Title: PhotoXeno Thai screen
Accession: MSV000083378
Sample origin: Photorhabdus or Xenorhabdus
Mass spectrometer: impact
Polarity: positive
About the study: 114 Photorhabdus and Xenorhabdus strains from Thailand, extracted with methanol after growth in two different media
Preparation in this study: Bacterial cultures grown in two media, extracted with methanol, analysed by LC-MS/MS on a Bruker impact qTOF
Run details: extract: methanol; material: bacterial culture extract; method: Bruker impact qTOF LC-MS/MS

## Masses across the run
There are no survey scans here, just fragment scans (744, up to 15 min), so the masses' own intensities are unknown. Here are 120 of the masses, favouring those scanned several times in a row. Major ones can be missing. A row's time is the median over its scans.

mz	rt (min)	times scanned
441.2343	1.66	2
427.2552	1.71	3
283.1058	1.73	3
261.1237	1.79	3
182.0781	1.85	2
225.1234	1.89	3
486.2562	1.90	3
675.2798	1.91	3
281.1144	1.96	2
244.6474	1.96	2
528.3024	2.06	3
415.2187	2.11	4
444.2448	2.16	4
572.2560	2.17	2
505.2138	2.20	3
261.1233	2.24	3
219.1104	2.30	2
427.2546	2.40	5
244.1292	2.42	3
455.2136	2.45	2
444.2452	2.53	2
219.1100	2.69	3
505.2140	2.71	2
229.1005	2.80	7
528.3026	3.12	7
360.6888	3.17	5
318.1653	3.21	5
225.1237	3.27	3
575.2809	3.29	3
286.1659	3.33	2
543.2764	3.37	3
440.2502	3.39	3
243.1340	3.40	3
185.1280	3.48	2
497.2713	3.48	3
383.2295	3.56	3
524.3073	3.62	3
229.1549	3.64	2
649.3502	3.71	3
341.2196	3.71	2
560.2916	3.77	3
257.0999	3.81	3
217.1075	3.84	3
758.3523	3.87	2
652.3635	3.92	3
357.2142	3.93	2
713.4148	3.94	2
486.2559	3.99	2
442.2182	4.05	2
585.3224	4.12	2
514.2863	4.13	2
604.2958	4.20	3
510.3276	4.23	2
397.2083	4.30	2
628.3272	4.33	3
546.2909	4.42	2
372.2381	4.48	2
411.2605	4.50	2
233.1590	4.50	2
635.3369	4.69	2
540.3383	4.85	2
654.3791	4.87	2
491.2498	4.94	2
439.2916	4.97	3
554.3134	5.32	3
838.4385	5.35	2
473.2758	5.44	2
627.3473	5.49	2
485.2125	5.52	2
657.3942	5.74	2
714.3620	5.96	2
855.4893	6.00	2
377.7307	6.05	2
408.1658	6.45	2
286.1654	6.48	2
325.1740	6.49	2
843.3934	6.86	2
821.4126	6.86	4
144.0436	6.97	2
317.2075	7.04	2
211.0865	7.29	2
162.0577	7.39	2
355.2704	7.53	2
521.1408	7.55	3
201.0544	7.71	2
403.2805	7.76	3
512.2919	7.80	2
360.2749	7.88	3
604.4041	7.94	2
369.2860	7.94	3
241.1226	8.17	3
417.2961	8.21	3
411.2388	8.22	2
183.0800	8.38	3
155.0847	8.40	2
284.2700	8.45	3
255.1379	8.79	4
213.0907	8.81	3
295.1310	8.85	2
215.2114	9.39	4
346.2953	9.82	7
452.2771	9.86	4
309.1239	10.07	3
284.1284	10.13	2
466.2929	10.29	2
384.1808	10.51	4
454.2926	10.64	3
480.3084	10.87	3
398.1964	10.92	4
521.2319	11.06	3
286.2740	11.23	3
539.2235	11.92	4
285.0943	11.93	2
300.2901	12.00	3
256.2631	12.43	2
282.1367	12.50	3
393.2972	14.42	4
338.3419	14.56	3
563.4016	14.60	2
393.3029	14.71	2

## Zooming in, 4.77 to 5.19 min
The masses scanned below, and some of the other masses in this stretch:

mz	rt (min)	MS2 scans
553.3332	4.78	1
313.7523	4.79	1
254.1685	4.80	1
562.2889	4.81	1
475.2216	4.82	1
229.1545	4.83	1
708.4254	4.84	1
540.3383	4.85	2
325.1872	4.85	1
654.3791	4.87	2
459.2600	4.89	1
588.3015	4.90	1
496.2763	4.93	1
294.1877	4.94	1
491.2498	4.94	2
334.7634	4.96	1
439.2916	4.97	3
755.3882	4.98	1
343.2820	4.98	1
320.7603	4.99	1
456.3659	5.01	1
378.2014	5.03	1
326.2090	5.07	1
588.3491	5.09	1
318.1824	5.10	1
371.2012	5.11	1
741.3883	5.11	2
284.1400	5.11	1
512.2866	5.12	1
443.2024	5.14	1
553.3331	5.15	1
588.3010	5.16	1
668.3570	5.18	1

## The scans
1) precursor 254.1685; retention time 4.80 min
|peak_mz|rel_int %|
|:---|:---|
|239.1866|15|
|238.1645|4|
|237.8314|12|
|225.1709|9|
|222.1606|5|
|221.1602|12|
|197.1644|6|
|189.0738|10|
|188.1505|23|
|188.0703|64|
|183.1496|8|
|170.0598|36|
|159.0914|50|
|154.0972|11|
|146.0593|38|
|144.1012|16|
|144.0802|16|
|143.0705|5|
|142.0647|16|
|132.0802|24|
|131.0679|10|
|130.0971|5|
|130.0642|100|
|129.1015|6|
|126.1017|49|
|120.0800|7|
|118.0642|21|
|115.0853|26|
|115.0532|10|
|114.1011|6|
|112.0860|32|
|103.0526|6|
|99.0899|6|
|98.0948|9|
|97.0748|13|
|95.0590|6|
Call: Fragments with one fitting formula: 99.0899 C5H11N2+, 98.0948 C6H12N+. Formula: undetermined. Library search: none.

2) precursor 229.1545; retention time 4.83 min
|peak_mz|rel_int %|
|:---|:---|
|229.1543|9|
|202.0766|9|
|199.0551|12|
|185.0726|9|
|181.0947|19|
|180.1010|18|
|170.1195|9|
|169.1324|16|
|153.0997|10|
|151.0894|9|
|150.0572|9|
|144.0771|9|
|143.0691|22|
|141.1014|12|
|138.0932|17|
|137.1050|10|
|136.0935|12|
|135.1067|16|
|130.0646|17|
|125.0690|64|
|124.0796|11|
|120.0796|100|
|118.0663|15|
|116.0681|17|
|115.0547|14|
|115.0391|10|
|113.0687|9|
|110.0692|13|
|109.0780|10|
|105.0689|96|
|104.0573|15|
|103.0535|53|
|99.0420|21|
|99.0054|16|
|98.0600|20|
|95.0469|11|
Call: Mass differences fit C2H4O2 to 169.1324, C3H9NO2 to 138.0932. Fragments with one fitting formula: 116.0681 C5H10NO2+. Formula candidates: C11H21N2O3+ 0.18. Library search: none.

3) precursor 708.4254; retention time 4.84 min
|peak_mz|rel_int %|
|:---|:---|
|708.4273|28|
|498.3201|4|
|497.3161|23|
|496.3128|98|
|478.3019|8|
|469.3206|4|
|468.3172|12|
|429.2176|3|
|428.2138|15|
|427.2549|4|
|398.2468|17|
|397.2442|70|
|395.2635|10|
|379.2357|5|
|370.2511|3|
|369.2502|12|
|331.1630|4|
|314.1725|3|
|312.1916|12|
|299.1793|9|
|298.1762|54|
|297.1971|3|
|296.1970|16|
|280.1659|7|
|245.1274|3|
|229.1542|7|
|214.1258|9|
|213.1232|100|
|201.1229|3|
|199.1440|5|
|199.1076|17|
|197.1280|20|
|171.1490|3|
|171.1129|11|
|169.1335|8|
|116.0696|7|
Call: [M+H]+ of C34H57N7O9; probably CC(C)C(NC(=O)C(NC(=O)C1CCCN1C(=O)C(N)C(C)O)C(C)C)C(=O)NC(C(=O)N1CCCC1C(=O)N1CCCC1C(=O)O)C(C)C or a near isomer. Estimated probability 0.79. Class: Polypeptides.
Peaks:
  116.0696 C5H10NO2+
  169.1335 C9H17N2O+
  171.1129 C8H15N2O2+
  197.1280 C10H17N2O2+
  199.1076 C9H15N2O3+
  199.1440 C10H19N2O2+
  213.1232 C10H17N2O3+
  229.1542 C11H21N2O3+
  708.4273 C34H58N7O9+ precursor

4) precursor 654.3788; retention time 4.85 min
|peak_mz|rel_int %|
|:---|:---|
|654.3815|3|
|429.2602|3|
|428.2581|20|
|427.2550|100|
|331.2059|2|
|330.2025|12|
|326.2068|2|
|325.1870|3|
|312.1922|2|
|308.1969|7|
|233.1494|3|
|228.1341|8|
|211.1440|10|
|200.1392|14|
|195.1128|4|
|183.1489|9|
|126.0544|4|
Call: [M+H]+ of C30H51N7O9; a weak lead is CCC(C)C(NC(=O)C(N)CC(N)=O)C(=O)N1CCCC1C(=O)N1CCCC1C(=O)NC(CC(C)C)C(=O)NC(C(=O)O)C(C)O or something close to it. Estimated probability 0.52. Class: Polypeptides.
Chance of each structure for C30H51N7O9 [M+H]+:
  CCC(C)C(NC(=O)C(N)CC(N)=O)C(=O)N1CCCC1C(=O)N1CCCC1C(=O)NC(CC(C)C)C(=O)NC(C(=O)O)C(C)O 37%
  CC(C)CC(NC(=O)C1CCCN1C(=O)C1CCCN1C(=O)C(CC(C)C)NC(=O)C(N)CC(N)=O)C(=O)NC(C(=O)O)C(C)O 6%
  none of these 57%
Peaks:
  183.1489 C10H19N2O+
  195.1128 C10H15N2O2+
  200.1392 C9H18N3O2+
  211.1440 C11H19N2O2+
  654.3815 C30H52N7O9+ precursor

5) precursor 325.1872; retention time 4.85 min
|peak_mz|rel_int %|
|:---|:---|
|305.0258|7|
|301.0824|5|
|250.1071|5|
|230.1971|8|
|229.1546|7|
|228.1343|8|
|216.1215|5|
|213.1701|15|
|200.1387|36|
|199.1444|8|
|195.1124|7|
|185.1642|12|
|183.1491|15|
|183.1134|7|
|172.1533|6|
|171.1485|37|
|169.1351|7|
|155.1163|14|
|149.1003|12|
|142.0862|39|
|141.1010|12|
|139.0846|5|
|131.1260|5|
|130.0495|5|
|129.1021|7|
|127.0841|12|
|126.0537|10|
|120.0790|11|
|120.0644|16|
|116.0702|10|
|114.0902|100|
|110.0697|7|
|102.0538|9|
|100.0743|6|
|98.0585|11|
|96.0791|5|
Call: Fragments with one fitting formula: 120.0644 C4H10NO3+, 116.0702 C5H10NO2+, 102.0538 C4H8NO2+. Formula: undetermined. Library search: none.

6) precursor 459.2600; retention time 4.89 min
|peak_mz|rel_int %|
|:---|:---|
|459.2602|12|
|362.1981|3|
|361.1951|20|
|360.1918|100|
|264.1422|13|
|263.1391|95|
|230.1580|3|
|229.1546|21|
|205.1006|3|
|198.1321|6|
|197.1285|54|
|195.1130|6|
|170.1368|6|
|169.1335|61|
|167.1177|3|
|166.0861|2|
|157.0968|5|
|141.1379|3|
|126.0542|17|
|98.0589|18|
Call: Ion C24H35N4O5+, likely [M+H]+ of C24H34N4O5; structure open. Estimated probability 0.83. Class: Polypeptides. A better scan would help confirm this.
Chance of each structure for C24H34N4O5 [M+H]+:
  CC(C)C(N)C(=O)N1CCCC1C(=O)N1CCCC1C(=O)NC(Cc1ccccc1)C(=O)O (in silico) 17%
  none of these 83%
Peaks:
  98.0589 C5H8NO+
  126.0542 C6H8NO2+
  157.0968 C7H13N2O2+
  169.1335 C9H17N2O+
  195.1130 C10H15N2O2+
  197.1285 C10H17N2O2+
  459.2602 C24H35N4O5+ precursor

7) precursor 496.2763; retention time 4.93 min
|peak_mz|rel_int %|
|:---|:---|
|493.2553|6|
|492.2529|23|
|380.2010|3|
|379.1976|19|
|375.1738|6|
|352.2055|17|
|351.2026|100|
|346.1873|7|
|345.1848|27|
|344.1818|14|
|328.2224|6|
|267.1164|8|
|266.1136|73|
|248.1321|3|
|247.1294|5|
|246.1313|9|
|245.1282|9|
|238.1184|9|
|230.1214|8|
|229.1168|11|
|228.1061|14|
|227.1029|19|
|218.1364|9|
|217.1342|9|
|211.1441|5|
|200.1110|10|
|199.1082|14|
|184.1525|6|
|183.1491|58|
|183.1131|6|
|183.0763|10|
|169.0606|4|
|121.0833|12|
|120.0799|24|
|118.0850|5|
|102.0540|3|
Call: Ion C23H38N5O7+, likely [M+H]+ of C23H37N5O7; structure open. Estimated probability 0.88. Class: Polypeptides. A better scan would help confirm this.
Chance of each structure for C23H37N5O7 [M+H]+:
  CCC(C)C(NC(=O)C1CCCN1C(=O)CNC(=O)C1CCC(=O)N1)C(=O)NC(C(=O)O)C(C)C (in silico) 12%
  CC(C)CC(NC(=O)C1CCCN1C(=O)CNC(=O)C1CCC(=O)N1)C(=O)NC(C(=O)O)C(C)C (in silico) 3%
  none of these 85%
Peaks:
  118.0850 C5H12NO2+
  169.0606 C7H9N2O3+
  183.0763 C8H11N2O3+
  183.1131 C9H15N2O2+
  183.1491 C10H19N2O+
  200.1110 C7H14N5O2+
  211.1441 C11H19N2O2+
  217.1342 C13H17N2O+
  229.1168 C10H17N2O4+
  230.1214 C8H16N5O3+
  345.1848 C17H29O7+

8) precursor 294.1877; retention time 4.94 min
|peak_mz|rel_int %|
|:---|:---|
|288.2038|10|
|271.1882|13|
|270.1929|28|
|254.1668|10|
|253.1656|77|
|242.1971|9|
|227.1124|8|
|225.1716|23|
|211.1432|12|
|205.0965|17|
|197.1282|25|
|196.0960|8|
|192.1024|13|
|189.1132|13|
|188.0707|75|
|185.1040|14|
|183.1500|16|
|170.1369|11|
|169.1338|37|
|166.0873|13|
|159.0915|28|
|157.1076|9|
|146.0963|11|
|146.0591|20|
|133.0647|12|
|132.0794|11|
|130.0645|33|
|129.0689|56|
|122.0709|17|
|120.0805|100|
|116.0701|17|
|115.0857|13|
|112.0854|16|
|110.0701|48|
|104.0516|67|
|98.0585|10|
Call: Fragments with one fitting formula: 116.0701 C5H10NO2+, 115.0857 C5H11N2O+. Formula: undetermined. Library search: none.

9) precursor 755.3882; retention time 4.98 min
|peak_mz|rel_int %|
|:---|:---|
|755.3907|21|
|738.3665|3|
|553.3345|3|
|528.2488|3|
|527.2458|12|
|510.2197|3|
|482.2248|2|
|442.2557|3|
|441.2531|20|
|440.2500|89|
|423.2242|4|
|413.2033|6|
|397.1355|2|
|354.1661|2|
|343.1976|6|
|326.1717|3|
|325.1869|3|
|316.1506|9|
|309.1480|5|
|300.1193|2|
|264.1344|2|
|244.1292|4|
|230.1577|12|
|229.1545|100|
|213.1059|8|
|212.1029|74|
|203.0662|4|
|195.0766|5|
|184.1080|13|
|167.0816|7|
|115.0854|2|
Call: Ion C33H55N8O12+, likely [M+H]+ of C33H54N8O12; structure open. Estimated probability 0.86.
Peaks:
  167.0816 C8H11N2O2+
  195.0766 C9H11N2O3+
  755.3907 C33H55N8O12+ precursor

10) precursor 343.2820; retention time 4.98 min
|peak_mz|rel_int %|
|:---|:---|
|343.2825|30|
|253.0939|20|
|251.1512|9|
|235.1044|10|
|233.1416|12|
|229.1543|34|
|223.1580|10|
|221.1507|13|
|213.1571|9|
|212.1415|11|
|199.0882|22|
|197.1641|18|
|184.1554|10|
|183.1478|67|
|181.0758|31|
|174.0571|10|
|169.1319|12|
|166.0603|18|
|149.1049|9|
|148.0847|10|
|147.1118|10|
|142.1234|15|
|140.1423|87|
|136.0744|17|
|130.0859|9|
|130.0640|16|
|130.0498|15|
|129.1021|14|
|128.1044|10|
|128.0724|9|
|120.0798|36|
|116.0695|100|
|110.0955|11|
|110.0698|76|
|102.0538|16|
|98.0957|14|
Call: Tentative composition C16H35N6O2+. A better scan would help confirm this. Estimated probability 0.71.
Peaks:
  98.0957 C6H12N+
  102.0538 C4H8NO2+
  110.0698 C5H8N3+
  110.0955 C7H12N+
  116.0695 C5H10NO2+
  129.1021 C6H13N2O+
  130.0640 C9H8N+
  130.0859 C6H12NO2+
  136.0744 C8H10NO+
  140.1423 C9H18N+
  142.1234 C8H16NO+
  147.1118 C6H15N2O2+
  148.0847 C8H10N3+
  149.1049 C9H13N2+
  166.0603 C7H8N3O2+
  169.1319 C9H17N2O+
  181.0758 C12H9N2+
  183.1478 C10H19N2O+
  184.1554 C8H18N5+
  197.1641 C11H21N2O+
  213.1571 C11H21N2O2+
  343.2825 C16H35N6O2+ precursor

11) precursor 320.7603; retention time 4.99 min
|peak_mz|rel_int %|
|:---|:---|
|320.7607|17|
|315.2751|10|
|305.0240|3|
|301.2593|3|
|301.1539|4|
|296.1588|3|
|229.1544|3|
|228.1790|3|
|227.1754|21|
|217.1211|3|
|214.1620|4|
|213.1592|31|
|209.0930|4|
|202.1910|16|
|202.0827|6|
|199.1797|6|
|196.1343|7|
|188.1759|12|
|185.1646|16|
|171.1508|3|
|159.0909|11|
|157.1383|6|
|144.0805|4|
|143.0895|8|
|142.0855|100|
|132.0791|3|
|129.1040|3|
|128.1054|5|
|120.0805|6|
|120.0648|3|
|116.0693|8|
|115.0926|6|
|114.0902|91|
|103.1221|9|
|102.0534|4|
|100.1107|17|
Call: Fragments with one fitting formula: 116.0693 C5H10NO2+, 103.1221 C5H15N2+, 100.1107 C6H14N+. Formula: undetermined. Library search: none.

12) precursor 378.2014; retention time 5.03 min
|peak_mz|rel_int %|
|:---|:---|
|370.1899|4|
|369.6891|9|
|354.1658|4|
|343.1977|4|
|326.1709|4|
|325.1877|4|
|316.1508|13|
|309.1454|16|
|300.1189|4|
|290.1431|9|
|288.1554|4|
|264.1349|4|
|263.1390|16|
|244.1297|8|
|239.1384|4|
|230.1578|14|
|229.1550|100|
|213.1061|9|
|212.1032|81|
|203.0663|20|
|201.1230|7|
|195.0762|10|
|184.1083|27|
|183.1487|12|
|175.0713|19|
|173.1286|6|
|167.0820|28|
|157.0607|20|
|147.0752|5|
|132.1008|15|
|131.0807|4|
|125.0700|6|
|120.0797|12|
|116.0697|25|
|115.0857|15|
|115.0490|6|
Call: Likely magnesium adduct ion: MgC18H30N2O5+. Estimated probability 0.60.

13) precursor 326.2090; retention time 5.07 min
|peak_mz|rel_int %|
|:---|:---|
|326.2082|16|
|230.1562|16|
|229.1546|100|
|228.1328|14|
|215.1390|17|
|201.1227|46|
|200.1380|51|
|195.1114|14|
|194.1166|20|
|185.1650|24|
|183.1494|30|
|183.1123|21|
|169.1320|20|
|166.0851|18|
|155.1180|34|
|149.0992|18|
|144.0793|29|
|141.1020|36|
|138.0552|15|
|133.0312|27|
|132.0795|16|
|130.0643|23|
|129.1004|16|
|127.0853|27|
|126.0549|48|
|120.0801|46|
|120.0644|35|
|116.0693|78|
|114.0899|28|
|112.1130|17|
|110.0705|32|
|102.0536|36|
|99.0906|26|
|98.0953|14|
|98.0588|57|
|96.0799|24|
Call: Tentative composition C16H28N3O4+. A better scan would help confirm this. Estimated probability 0.57.
Peaks:
  96.0799 C6H10N+
  98.0588 C5H8NO+
  98.0953 C6H12N+
  99.0906 C5H11N2+
  102.0536 C4H8NO2+
  110.0705 C5H8N3+
  112.1130 C7H14N+
  114.0899 C6H12NO+
  116.0693 C5H10NO2+
  120.0644 C4H10NO3+
  126.0549 C6H8NO2+
  127.0853 C6H11N2O+
  129.1004 C6H13N2O+
  130.0643 C9H8N+
  132.0795 C9H10N+
  138.0552 C7H8NO2+
  141.1020 C7H13N2O+
  144.0793 C10H10N+
  155.1180 C8H15N2O+
  166.0851 C9H12NO2+
  169.1320 C9H17N2O+
  183.1123 C9H15N2O2+
  183.1494 C10H19N2O+
  185.1650 C10H21N2O+
  194.1166 C11H16NO2+
  195.1114 C10H15N2O2+
  200.1380 C9H18N3O2+
  201.1227 C9H17N2O3+
  228.1328 C10H18N3O3+
  229.1546 C11H21N2O3+
  326.2082 C16H28N3O4+ precursor

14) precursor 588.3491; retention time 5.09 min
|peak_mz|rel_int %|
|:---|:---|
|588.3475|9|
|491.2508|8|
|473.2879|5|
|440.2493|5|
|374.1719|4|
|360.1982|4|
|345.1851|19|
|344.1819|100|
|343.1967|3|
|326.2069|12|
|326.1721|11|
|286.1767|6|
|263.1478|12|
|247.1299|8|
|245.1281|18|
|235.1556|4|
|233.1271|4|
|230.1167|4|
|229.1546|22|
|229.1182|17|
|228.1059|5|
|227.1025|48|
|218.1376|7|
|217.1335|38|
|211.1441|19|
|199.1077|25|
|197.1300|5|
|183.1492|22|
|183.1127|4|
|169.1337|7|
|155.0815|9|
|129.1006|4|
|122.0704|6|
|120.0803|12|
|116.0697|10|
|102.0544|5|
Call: Tentative composition C29H46N7O6+. A better scan would help confirm this. Estimated probability 0.71.
Peaks:
  102.0544 C4H8NO2+
  116.0697 C5H10NO2+
  122.0704 C6H8N3+
  129.1006 C6H13N2O+
  155.0815 C7H11N2O2+
  169.1337 C9H17N2O+
  183.1127 C9H15N2O2+
  183.1492 C10H19N2O+
  197.1300 C15H17+
  199.1077 C9H15N2O3+
  217.1335 C13H17N2O+
  233.1271 C13H17N2O2+
  588.3475 C29H46N7O6+ precursor

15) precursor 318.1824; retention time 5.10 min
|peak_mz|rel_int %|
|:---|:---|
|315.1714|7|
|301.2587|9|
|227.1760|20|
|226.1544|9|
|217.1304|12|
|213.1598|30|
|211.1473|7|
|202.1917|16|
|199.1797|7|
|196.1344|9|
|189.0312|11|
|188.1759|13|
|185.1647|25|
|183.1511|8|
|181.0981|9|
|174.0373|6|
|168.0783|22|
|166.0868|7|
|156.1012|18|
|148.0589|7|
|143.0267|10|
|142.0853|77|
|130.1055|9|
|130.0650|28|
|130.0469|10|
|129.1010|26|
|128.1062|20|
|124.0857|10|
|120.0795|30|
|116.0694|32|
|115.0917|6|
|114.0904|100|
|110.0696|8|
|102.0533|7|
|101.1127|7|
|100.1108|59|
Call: Fragments with one fitting formula: 116.0694 C5H10NO2+, 102.0533 C4H8NO2+, 100.1108 C6H14N+. Formula candidates: C14H28N3O3S+ 0.31. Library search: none.

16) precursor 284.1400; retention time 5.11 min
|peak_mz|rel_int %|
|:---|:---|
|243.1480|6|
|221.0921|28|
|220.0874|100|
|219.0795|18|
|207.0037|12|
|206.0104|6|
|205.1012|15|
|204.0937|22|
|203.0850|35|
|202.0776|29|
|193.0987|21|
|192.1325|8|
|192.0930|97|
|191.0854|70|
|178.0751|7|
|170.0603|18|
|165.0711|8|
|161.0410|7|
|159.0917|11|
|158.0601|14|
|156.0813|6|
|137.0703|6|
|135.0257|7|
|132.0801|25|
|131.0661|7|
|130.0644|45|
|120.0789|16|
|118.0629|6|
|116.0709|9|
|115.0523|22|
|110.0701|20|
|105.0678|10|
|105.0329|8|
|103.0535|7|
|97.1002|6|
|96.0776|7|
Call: Likely calcium adduct ion: CaC10H25N2O3Na+. Estimated probability 0.52.

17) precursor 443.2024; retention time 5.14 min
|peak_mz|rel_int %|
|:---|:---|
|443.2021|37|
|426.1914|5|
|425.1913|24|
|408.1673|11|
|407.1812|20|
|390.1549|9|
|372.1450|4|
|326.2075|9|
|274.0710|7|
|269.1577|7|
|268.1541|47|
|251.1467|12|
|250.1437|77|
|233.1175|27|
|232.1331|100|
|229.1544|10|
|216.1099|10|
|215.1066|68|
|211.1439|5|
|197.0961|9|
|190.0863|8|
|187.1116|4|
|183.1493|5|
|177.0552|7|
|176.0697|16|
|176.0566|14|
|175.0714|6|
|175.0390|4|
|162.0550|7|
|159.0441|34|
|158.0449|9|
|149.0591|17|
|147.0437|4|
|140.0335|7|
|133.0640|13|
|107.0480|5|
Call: Likely Amicoumacin B, CC(C)CC(NC(=O)C(O)C(O)C(N)CC(=O)O)C(O)Cc1cccc(O)c1C(=O)O (C20H30N2O9, [M+H]+). Estimated probability 0.74. Class: Carboxylic acids and derivatives.
Chance of each structure for C20H30N2O9 [M+H]+:
  Amicoumacin B, CC(C)CC(NC(=O)C(O)C(O)C(N)CC(=O)O)C(O)Cc1cccc(O)c1C(=O)O 74%
  none of these 26%
Peaks:
  107.0480 C7H7O+
  133.0640 C9H9O+
  140.0335 C6H6NO3+
  147.0437 C9H7O2+
  149.0591 C9H9O2+
  158.0449 C6H8NO4+
  159.0441 C10H7O2+
  162.0550 C9H8NO2+
  175.0390 C10H7O3+
  175.0714 C6H11N2O4+
  176.0697 C10H10NO2+
  177.0552 C10H9O3+
  183.1493 C10H19N2O+
  190.0863 C11H12NO2+
  197.0961 C14H13O+
  211.1439 C11H19N2O2+
  215.1066 C14H15O2+
  232.1331 C14H18NO2+
  233.1175 C14H17O3+
  250.1437 C14H20NO3+
  268.1541 C14H22NO4+
  372.1450 C20H22NO6+
  390.1549 C20H24NO7+
  407.1812 C20H27N2O7+
  408.1673 C20H26NO8+
  425.1913 C20H29N2O8+
  443.2021 C20H31N2O9+ precursor

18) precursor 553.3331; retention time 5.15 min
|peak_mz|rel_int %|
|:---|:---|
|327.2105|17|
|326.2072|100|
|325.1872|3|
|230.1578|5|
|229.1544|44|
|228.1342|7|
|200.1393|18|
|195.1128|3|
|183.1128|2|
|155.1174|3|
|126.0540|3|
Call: [M+H]+ of C26H44N6O7; a weak lead is CCC(C)C(NC(=O)C(N)CC(N)=O)C(=O)N1CCCC1C(=O)N1CCCC1C(=O)NC(CC(C)C)C(=O)O or something close to it. Estimated probability 0.52. Class: Polypeptides. A better scan would help confirm this.

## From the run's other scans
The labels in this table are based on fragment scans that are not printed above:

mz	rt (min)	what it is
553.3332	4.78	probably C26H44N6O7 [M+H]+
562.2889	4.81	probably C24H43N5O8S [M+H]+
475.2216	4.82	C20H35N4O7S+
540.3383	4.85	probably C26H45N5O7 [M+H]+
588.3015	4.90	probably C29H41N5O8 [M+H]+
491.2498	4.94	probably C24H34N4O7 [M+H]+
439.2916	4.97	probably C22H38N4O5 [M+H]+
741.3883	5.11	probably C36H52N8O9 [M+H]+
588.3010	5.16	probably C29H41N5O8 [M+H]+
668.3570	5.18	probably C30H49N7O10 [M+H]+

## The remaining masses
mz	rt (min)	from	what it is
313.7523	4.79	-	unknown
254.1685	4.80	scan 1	unknown
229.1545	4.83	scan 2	unknown
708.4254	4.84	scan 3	likely CC(C)C(NC(=O)C(NC(=O)C1CCCN1C(=O)C(N)C(C)O)C(C)C)C(=O)NC(C(=O)N1CCCC1C(=O)N1CCCC1C(=O)O)C(C)C or an isomer, C34H57N7O9 [M+H]+
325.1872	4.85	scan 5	unknown
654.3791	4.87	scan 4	tentatively CCC(C)C(NC(=O)C(N)CC(N)=O)C(=O)N1CCCC1C(=O)N1CCCC1C(=O)NC(CC(C)C)C(=O)NC(C(=O)O)C(C)O or an isomer, C30H51N7O9 [M+H]+
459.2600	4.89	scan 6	probably C24H34N4O5 [M+H]+
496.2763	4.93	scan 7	probably C23H37N5O7 [M+H]+
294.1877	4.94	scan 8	unknown
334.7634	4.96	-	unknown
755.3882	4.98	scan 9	probably C33H54N8O12 [M+H]+
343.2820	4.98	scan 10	tentatively C16H35N6O2+
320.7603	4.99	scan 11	unknown
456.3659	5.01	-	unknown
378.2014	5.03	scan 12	probably a magnesium adduct ion
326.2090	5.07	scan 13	tentatively C16H28N3O4+
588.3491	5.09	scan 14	tentatively C29H46N7O6+
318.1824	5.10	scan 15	unknown
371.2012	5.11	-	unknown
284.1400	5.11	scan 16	probably a calcium adduct ion
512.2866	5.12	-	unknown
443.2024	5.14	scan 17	likely Amicoumacin B, C20H30N2O9 [M+H]+
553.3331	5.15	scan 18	tentatively CCC(C)C(NC(=O)C(N)CC(N)=O)C(=O)N1CCCC1C(=O)N1CCCC1C(=O)NC(CC(C)C)C(=O)O or an isomer, C26H44N6O7 [M+H]+